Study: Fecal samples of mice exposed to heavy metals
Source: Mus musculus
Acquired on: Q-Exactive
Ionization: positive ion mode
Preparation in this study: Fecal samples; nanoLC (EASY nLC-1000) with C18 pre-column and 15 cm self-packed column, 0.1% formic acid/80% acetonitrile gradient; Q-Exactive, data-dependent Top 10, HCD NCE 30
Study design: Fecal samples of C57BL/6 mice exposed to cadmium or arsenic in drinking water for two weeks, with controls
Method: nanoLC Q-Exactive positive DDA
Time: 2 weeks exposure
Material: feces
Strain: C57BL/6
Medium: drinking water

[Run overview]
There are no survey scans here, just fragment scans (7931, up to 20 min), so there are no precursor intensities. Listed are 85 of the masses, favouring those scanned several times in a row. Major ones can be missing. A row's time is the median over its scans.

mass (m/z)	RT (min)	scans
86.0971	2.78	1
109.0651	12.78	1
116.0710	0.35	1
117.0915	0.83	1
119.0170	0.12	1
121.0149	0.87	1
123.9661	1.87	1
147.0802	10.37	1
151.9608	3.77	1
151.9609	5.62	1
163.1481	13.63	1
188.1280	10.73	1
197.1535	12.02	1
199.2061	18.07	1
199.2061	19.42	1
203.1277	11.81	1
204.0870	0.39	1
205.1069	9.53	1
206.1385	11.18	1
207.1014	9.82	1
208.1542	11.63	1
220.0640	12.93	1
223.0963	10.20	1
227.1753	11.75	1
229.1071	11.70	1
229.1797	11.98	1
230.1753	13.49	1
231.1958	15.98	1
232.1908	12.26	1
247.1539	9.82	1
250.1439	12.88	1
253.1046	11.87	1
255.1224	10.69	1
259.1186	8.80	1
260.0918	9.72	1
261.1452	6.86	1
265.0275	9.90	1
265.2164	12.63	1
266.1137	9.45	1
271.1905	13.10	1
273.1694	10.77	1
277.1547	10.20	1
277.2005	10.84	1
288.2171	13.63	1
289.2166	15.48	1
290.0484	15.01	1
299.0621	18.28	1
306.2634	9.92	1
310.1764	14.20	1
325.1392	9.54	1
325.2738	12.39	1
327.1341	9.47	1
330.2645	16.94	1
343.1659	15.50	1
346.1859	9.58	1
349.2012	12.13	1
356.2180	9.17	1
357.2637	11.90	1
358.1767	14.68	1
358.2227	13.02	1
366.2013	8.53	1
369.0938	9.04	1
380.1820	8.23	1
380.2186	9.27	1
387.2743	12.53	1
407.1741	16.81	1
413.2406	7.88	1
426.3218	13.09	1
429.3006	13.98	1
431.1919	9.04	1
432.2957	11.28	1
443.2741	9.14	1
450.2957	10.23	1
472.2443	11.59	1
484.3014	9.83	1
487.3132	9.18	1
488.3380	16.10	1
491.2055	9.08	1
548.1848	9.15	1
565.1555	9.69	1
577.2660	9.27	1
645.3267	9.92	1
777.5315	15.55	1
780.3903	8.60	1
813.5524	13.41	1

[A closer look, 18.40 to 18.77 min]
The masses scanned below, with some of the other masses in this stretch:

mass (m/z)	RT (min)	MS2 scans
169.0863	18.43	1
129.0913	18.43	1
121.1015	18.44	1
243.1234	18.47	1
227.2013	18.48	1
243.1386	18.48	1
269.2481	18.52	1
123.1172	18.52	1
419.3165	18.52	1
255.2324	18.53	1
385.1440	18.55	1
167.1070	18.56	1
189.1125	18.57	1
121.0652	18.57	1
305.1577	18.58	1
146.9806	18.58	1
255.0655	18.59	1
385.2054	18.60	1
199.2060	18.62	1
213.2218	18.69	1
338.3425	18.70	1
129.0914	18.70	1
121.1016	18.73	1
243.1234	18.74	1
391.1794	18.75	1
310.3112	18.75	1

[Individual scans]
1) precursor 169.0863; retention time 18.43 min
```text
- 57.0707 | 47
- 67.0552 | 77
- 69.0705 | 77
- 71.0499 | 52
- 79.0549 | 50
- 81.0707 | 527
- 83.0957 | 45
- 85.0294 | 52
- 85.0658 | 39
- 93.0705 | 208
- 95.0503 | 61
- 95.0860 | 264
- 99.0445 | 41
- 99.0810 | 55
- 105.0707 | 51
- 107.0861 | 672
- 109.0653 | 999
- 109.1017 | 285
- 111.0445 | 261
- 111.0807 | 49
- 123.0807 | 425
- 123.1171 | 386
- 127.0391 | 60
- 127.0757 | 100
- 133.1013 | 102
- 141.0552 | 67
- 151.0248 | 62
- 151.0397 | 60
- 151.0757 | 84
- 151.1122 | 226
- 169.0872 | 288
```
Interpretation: Composition C9H13O3+; not identified further. Confidence 0.99.
Assigned peaks:
  169.0872 = C9H13O3+ (precursor)
  151.0757 = C9H11O2+ (loss of H2O)
  141.0552 = C7H9O3+ (loss of C2H4)
  127.0757 = C7H11O2+ (loss of C2H2O)
  127.0391 = C6H7O3+ (loss of C3H6)
  123.0807 = C8H11O+ (loss of CH2O2)
  111.0807 = C7H11O+ (loss of C2H2O2)
  111.0445 = C6H7O2+ (loss of C3H6O)
  109.0653 = C7H9O+ (loss of C2H4O2)
  107.0861 = C8H11+ (loss of CH2O3)
  105.0707 = C8H9+ (loss of CH2O2 + H2O)
  99.0810 = C6H11O+ (loss of C3H2O2)
  99.0445 = C5H7O2+ (loss of C4H6O)
  95.0860 = C7H11+ (loss of C2H2O3)
  95.0503 = C6H7O+ (loss of C3H6O2)
  93.0705 = C7H9+ (loss of C2H4O3)
  85.0294 = C4H5O2+ (loss of C5H8O)
  81.0707 = C6H9+ (loss of C3H4O3)
  79.0549 = C6H7+ (loss of C3H6O3)
  71.0499 = C4H7O+ (loss of C5H6O2)
  69.0705 = C5H9+
  67.0552 = C5H7+
  57.0707 = C4H9+

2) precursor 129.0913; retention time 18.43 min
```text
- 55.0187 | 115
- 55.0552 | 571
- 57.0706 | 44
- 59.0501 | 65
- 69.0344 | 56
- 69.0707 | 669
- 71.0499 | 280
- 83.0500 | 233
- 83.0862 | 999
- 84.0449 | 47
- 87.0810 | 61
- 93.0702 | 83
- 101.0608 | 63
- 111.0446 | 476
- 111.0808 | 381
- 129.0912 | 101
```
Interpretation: C7H13O2+; most likely C7H12O2 as [M+H]+. No structure assigned. Confidence 0.89.
Assigned peaks:
  129.0912 = C7H13O2+ (precursor)
  111.0808 = C7H11O+ (loss of H2O)
  101.0608 = C5H9O2+ (loss of C2H4)
  93.0702 = C7H9+ (loss of 2 H2O)
  87.0810 = C5H11O+ (loss of C2H2O)
  83.0862 = C6H11+ (loss of CH2O2)
  83.0500 = C5H7O+ (loss of C2H6O)
  71.0499 = C4H7O+ (loss of C3H6O)
  69.0707 = C5H9+ (loss of C2H4O2)
  69.0344 = C4H5O+ (loss of C3H8O)
  59.0501 = C3H7O+ (loss of C4H6O)
  57.0706 = C4H9+ (loss of C3H4O2)
  55.0552 = C4H7+ (loss of C3H6O2)
  55.0187 = C3H3O+ (loss of C4H10O)

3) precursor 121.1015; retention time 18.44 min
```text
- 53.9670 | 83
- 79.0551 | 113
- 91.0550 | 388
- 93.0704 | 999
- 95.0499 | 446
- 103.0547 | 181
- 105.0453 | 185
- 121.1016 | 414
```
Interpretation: Composition C9H13+; not identified further. Confidence 1.00.
Assigned peaks:
  121.1016 = C9H13+ (precursor)
  93.0704 = C7H9+ (loss of C2H4)
  91.0550 = C7H7+ (loss of C2H6)
  79.0551 = C6H7+ (loss of C3H6)
Ranked candidates for C9H14O [M+H-H2O]+:
  2-methylocta-3,5,7-trien-2-ol, C=CC=CC=CC(C)(C)O: 6%
  nona-3,5,7-trien-2-ol, CC=CC=CC=CC(C)O: 6%
  2,6-dimethylhept-5-en-3-yn-2-ol, CC(C)=CC#CC(C)(C)O: 4%
  none of these: 84%

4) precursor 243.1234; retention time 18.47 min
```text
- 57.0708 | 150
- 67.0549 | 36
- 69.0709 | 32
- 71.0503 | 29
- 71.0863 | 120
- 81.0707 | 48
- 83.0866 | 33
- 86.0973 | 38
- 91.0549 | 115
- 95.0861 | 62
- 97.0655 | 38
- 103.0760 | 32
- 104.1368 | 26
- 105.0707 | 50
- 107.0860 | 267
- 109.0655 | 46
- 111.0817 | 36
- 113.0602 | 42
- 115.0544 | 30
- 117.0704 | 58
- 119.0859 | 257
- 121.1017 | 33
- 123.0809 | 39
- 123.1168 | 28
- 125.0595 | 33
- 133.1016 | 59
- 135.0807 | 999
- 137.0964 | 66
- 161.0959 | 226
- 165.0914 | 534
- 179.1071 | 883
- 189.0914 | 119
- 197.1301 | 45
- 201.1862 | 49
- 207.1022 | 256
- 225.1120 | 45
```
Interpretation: C12H19O5+; most likely C12H18O5 as [M+H]+. No structure assigned. Confidence 0.81.
Assigned peaks:
  225.1120 = C12H17O4+ (loss of H2O)
  207.1022 = C12H15O3+ (loss of 2 H2O)
  189.0914 = C12H13O2+ (loss of 3 H2O)
  179.1071 = C11H15O2+ (loss of CH2O2 + H2O)
  165.0914 = C10H13O2+ (loss of C2H6O3)
  161.0959 = C11H13O+
  137.0964 = C9H13O+
  135.0807 = C9H11O+
  133.1016 = C10H13+
  119.0859 = C9H11+
  117.0704 = C9H9+
  113.0602 = C6H9O2+
  109.0655 = C7H9O+
  107.0860 = C8H11+
  105.0707 = C8H9+
  95.0861 = C7H11+
  91.0549 = C7H7+
  81.0707 = C6H9+
  71.0863 = C5H11+
  57.0708 = C4H9+
Ranked candidates for C12H18O5 [M+H]+:
  O=C(O)CCC12CCCCC1(O)OC(=O)CC2: 10%
  none of these: 90%

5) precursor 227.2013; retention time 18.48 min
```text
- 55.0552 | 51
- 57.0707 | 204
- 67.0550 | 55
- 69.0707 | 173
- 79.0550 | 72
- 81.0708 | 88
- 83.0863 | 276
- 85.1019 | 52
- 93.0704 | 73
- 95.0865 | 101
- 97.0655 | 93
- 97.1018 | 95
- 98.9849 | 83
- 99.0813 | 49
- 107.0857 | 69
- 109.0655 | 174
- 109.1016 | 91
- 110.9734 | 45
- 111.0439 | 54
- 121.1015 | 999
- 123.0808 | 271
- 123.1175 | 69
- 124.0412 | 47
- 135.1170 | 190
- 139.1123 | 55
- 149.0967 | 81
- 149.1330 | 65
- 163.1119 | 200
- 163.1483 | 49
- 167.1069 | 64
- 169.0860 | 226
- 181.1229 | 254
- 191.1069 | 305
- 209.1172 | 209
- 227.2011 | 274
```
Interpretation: C14H27O2+; most likely C14H26O2 as [M+H]+. No structure assigned. Confidence 0.91. Class: Fatty Acyls.
Assigned peaks:
  227.2011 = C14H27O2+ (precursor)
  163.1483 = C12H19+
  149.1330 = C11H17+
  139.1123 = C9H15O+ (loss of C5H12O)
  123.1175 = C9H15+
  123.0808 = C8H11O+
  121.1015 = C9H13+
  109.1016 = C8H13+
  109.0655 = C7H9O+
  107.0857 = C8H11+
  99.0813 = C6H11O+
  97.1018 = C7H13+
  97.0655 = C6H9O+
  95.0865 = C7H11+
  93.0704 = C7H9+
  85.1019 = C6H13+
  83.0863 = C6H11+
  81.0708 = C6H9+
  79.0550 = C6H7+
  69.0707 = C5H9+
  67.0550 = C5H7+
  57.0707 = C4H9+
  55.0552 = C4H7+

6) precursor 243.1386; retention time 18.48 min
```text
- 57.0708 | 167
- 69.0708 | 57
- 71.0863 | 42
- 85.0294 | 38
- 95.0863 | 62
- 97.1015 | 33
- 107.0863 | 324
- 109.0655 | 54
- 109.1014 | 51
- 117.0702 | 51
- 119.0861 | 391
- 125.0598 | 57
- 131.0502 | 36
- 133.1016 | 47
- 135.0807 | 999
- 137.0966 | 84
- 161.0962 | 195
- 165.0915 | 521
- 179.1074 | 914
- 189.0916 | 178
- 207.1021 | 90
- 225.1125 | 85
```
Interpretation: C16H19O2+; most likely C16H18O2 as [M+H]+. No structure assigned. Confidence 0.81.
Assigned peaks:
  189.0916 = C12H13O2+ (loss of C4H6)
  179.1074 = C11H15O2+ (loss of C5H4)
  165.0915 = C10H13O2+ (loss of C6H6)
  161.0962 = C11H13O+ (loss of C5H6O)
  137.0966 = C9H13O+
  135.0807 = C9H11O+
  133.1016 = C10H13+
  125.0598 = C7H9O2+
  119.0861 = C9H11+
  117.0702 = C9H9+
  109.1014 = C8H13+
  109.0655 = C7H9O+
  107.0863 = C8H11+
  95.0863 = C7H11+
  71.0863 = C5H11+
  69.0708 = C5H9+
  57.0708 = C4H9+

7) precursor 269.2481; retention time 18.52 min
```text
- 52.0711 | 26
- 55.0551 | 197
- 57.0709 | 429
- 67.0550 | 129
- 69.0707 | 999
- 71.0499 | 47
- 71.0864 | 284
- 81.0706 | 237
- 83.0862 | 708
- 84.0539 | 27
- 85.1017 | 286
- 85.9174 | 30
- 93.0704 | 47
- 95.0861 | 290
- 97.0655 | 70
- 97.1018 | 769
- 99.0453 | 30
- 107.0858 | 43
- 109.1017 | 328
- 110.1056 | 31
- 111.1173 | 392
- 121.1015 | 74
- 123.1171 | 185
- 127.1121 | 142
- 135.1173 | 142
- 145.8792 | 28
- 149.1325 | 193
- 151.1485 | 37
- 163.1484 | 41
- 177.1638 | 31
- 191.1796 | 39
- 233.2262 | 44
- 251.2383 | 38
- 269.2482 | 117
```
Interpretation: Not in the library, but it fragments like FA 14:1 offset by +42.0470 = +C3H6. So [M+H]+ of C17H32O2. Reads as C3H6 more (longer chain). The scaffold is a hypothesis.
Assigned peaks:
  269.2482 = C17H33O2+ (precursor)
  251.2383 = C17H31O+ (loss of H2O)
  233.2262 = C17H29+ (loss of 2 H2O)
  191.1796 = C14H23+
  151.1485 = C11H19+
  135.1173 = C10H15+
  127.1121 = C8H15O+
  123.1171 = C9H15+
  121.1015 = C9H13+
  111.1173 = C8H15+
  109.1017 = C8H13+
  107.0858 = C8H11+
  97.1018 = C7H13+
  97.0655 = C6H9O+
  95.0861 = C7H11+
  93.0704 = C7H9+
  85.1017 = C6H13+
  83.0862 = C6H11+
  81.0706 = C6H9+
  71.0864 = C5H11+
  71.0499 = C4H7O+
  69.0707 = C5H9+
  67.0550 = C5H7+
  57.0709 = C4H9+
  55.0551 = C4H7+

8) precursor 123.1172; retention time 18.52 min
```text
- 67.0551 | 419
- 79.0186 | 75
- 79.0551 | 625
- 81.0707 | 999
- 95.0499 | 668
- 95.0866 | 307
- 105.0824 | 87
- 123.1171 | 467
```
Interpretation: Composition C9H15+; not identified further. Confidence 1.00.
Assigned peaks:
  123.1171 = C9H15+ (precursor)
  95.0866 = C7H11+ (loss of C2H4)
  81.0707 = C6H9+ (loss of C3H6)
  79.0551 = C6H7+ (loss of C3H8)
  67.0551 = C5H7+ (loss of C4H8)

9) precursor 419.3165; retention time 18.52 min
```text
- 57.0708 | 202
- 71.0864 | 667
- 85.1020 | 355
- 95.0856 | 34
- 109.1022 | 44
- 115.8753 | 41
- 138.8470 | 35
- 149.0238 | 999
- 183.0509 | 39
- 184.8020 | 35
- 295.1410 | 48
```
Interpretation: Formula only (level 4): C26H42O4, [M+H]+.
Assigned peaks:
  149.0238 = C8H5O3+
  109.1022 = C8H13+
  85.1020 = C6H13+
  71.0864 = C5H11+
  57.0708 = C4H9+

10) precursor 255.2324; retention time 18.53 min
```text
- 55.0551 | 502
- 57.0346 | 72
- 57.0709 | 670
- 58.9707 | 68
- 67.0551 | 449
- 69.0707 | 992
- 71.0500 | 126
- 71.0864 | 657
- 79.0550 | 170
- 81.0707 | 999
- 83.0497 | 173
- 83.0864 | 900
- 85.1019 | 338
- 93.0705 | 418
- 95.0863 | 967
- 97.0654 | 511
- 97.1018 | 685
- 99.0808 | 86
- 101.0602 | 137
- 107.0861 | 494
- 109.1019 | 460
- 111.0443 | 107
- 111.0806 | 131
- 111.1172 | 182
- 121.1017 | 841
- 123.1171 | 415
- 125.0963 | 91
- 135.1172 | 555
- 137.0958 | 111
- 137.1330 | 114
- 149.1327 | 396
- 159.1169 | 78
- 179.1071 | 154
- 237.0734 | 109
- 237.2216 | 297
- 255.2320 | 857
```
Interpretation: Composition C16H31O2+; not identified further. Confidence 1.00.
Assigned peaks:
  255.2320 = C16H31O2+ (precursor)
  237.2216 = C16H29O+ (loss of H2O)
  137.1330 = C10H17+
  137.0958 = C9H13O+
  135.1172 = C10H15+
  125.0963 = C8H13O+
  123.1171 = C9H15+
  121.1017 = C9H13+
  111.1172 = C8H15+
  111.0806 = C7H11O+
  109.1019 = C8H13+
  107.0861 = C8H11+
  101.0602 = C5H9O2+
  99.0808 = C6H11O+
  97.1018 = C7H13+
  97.0654 = C6H9O+
  95.0863 = C7H11+
  93.0705 = C7H9+
  85.1019 = C6H13+
  83.0864 = C6H11+
  83.0497 = C5H7O+
  81.0707 = C6H9+
  79.0550 = C6H7+
  71.0864 = C5H11+
  71.0500 = C4H7O+
  69.0707 = C5H9+
  67.0551 = C5H7+
  57.0709 = C4H9+
  57.0346 = C3H5O+
  55.0551 = C4H7+

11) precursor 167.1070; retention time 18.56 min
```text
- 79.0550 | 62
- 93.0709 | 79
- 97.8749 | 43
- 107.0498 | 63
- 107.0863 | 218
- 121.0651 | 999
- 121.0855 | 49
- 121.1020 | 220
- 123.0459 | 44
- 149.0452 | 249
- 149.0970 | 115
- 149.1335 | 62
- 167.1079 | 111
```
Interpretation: C10H15O2+; most likely C10H14O2 as [M+H]+. No structure assigned. Confidence 0.81.
Assigned peaks:
  167.1079 = C10H15O2+ (precursor)
  149.0970 = C10H13O+ (loss of H2O)
  121.1020 = C9H13+ (loss of CH2O2)
  121.0651 = C8H9O+ (loss of C2H6O)
  107.0863 = C8H11+ (loss of C2H4O2)
  107.0498 = C7H7O+ (loss of C3H8O)
  93.0709 = C7H9+ (loss of C3H6O2)
  79.0550 = C6H7+ (loss of C4H8O2)

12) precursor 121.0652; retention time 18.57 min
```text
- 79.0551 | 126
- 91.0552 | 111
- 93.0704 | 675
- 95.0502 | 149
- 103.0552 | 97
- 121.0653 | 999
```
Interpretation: Composition C8H9O+; not identified further. Confidence 1.00. Class: Benzene and substituted derivatives.
Assigned peaks:
  121.0653 = C8H9O+ (precursor)
  103.0552 = C8H7+ (loss of H2O)
  95.0502 = C6H7O+ (loss of C2H2)
  93.0704 = C7H9+ (loss of CO)
  91.0552 = C7H7+ (loss of CH2O)
  79.0551 = C6H7+ (loss of C2H2O)

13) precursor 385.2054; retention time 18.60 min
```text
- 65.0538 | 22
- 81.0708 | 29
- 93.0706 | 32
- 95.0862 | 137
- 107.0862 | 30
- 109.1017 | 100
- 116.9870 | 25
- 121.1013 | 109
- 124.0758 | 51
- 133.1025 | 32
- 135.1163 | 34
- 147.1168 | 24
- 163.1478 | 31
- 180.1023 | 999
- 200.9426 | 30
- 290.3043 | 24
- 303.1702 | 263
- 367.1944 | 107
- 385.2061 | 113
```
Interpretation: Losses from the precursor: H2O to 367.1944. By mass alone: 121.1013 C9H13+, 109.1017 C8H13+, 95.0862 C7H11+.

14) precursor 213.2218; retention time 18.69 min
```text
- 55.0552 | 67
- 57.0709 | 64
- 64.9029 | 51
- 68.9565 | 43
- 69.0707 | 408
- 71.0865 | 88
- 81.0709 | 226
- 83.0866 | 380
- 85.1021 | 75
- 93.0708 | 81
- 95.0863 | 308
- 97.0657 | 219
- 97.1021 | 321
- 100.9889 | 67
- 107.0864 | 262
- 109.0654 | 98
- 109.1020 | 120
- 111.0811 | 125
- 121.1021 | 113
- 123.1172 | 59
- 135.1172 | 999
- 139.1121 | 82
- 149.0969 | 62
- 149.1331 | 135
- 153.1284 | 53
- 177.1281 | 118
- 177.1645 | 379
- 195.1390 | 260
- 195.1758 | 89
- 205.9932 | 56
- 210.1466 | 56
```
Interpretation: C14H29O+; most likely C14H28O as [M+H]+. No structure assigned.

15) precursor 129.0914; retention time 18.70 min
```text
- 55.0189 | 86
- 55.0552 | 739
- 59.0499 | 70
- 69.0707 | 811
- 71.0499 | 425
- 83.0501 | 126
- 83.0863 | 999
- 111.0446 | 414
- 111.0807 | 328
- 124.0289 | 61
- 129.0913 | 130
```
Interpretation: C7H13O2+; most likely C7H12O2 as [M+H]+. No structure assigned. Confidence 0.88.
Assigned peaks:
  129.0913 = C7H13O2+ (precursor)
  111.0807 = C7H11O+ (loss of H2O)
  83.0863 = C6H11+ (loss of CH2O2)
  83.0501 = C5H7O+ (loss of C2H6O)
  71.0499 = C4H7O+ (loss of C3H6O)
  69.0707 = C5H9+ (loss of C2H4O2)
  59.0499 = C3H7O+ (loss of C4H6O)
  55.0552 = C4H7+ (loss of C3H6O2)
  55.0189 = C3H3O+ (loss of C4H10O)

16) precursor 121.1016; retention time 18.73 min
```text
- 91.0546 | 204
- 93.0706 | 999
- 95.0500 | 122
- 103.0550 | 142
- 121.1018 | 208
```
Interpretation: Composition C9H13+; not identified further. Confidence 0.97.
Assigned peaks:
  121.1018 = C9H13+ (precursor)
  93.0706 = C7H9+ (loss of C2H4)
  91.0546 = C7H7+ (loss of C2H6)

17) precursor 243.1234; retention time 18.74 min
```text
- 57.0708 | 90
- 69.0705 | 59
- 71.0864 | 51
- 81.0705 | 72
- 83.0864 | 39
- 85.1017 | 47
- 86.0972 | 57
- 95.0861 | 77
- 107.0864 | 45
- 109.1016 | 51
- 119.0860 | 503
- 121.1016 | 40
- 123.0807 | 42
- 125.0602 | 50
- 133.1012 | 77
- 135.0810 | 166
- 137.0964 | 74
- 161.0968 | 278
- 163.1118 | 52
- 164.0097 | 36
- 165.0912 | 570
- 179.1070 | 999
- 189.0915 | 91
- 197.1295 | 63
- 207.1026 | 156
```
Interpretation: C12H19O5+; most likely C12H18O5 as [M+H]+. No structure assigned. Confidence 0.92.
Assigned peaks:
  207.1026 = C12H15O3+ (loss of 2 H2O)
  189.0915 = C12H13O2+ (loss of 3 H2O)
  179.1070 = C11H15O2+ (loss of CH2O2 + H2O)
  165.0912 = C10H13O2+ (loss of C2H6O3)
  163.1118 = C11H15O+ (loss of CH4O4)
  161.0968 = C11H13O+
  137.0964 = C9H13O+
  135.0810 = C9H11O+
  133.1012 = C10H13+
  125.0602 = C7H9O2+
  123.0807 = C8H11O+
  121.1016 = C9H13+
  119.0860 = C9H11+
  109.1016 = C8H13+
  107.0864 = C8H11+
  95.0861 = C7H11+
  85.1017 = C6H13+
  81.0705 = C6H9+
  71.0864 = C5H11+
  69.0705 = C5H9+
  57.0708 = C4H9+

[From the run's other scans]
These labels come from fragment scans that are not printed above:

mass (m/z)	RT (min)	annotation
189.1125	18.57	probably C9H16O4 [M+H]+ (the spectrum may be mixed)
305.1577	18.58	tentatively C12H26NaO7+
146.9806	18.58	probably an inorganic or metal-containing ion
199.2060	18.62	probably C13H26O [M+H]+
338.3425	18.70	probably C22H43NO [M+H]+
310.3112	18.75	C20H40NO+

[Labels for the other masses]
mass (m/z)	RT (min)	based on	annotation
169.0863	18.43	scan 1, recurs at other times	C9H13O3+ (perhaps background, or a peak's tail)
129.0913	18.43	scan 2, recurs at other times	probably C7H12O2 [M+H]+ (perhaps background, or a peak's tail)
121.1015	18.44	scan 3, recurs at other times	C9H13+ (perhaps background, or a peak's tail)
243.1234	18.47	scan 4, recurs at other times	probably C12H18O5 [M+H]+ (perhaps background, or a peak's tail)
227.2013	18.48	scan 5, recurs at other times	probably C14H26O2 [M+H]+ (perhaps background, or a peak's tail)
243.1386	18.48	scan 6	probably C16H18O2 [M+H]+
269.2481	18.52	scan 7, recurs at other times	probably C17H32O2 [M+H]+ (perhaps background, or a peak's tail)
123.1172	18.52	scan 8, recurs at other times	C9H15+ (perhaps background, or a peak's tail)
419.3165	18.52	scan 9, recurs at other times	probably C26H42O4 [M+H]+ (perhaps background, or a peak's tail)
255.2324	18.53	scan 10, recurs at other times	C16H31O2+ (perhaps background, or a peak's tail)
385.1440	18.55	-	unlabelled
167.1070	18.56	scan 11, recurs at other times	probably C10H14O2 [M+H]+ (perhaps background, or a peak's tail)
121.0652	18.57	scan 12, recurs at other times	C8H9O+ (perhaps background, or a peak's tail)
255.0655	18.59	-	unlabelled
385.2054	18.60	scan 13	unlabelled
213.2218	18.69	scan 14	probably C14H28O [M+H]+
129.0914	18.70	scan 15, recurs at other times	probably C7H12O2 [M+H]+ (perhaps background, or a peak's tail)
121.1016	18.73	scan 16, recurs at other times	C9H13+ (perhaps background, or a peak's tail)
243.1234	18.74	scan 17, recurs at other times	probably C12H18O5 [M+H]+ (perhaps background, or a peak's tail)
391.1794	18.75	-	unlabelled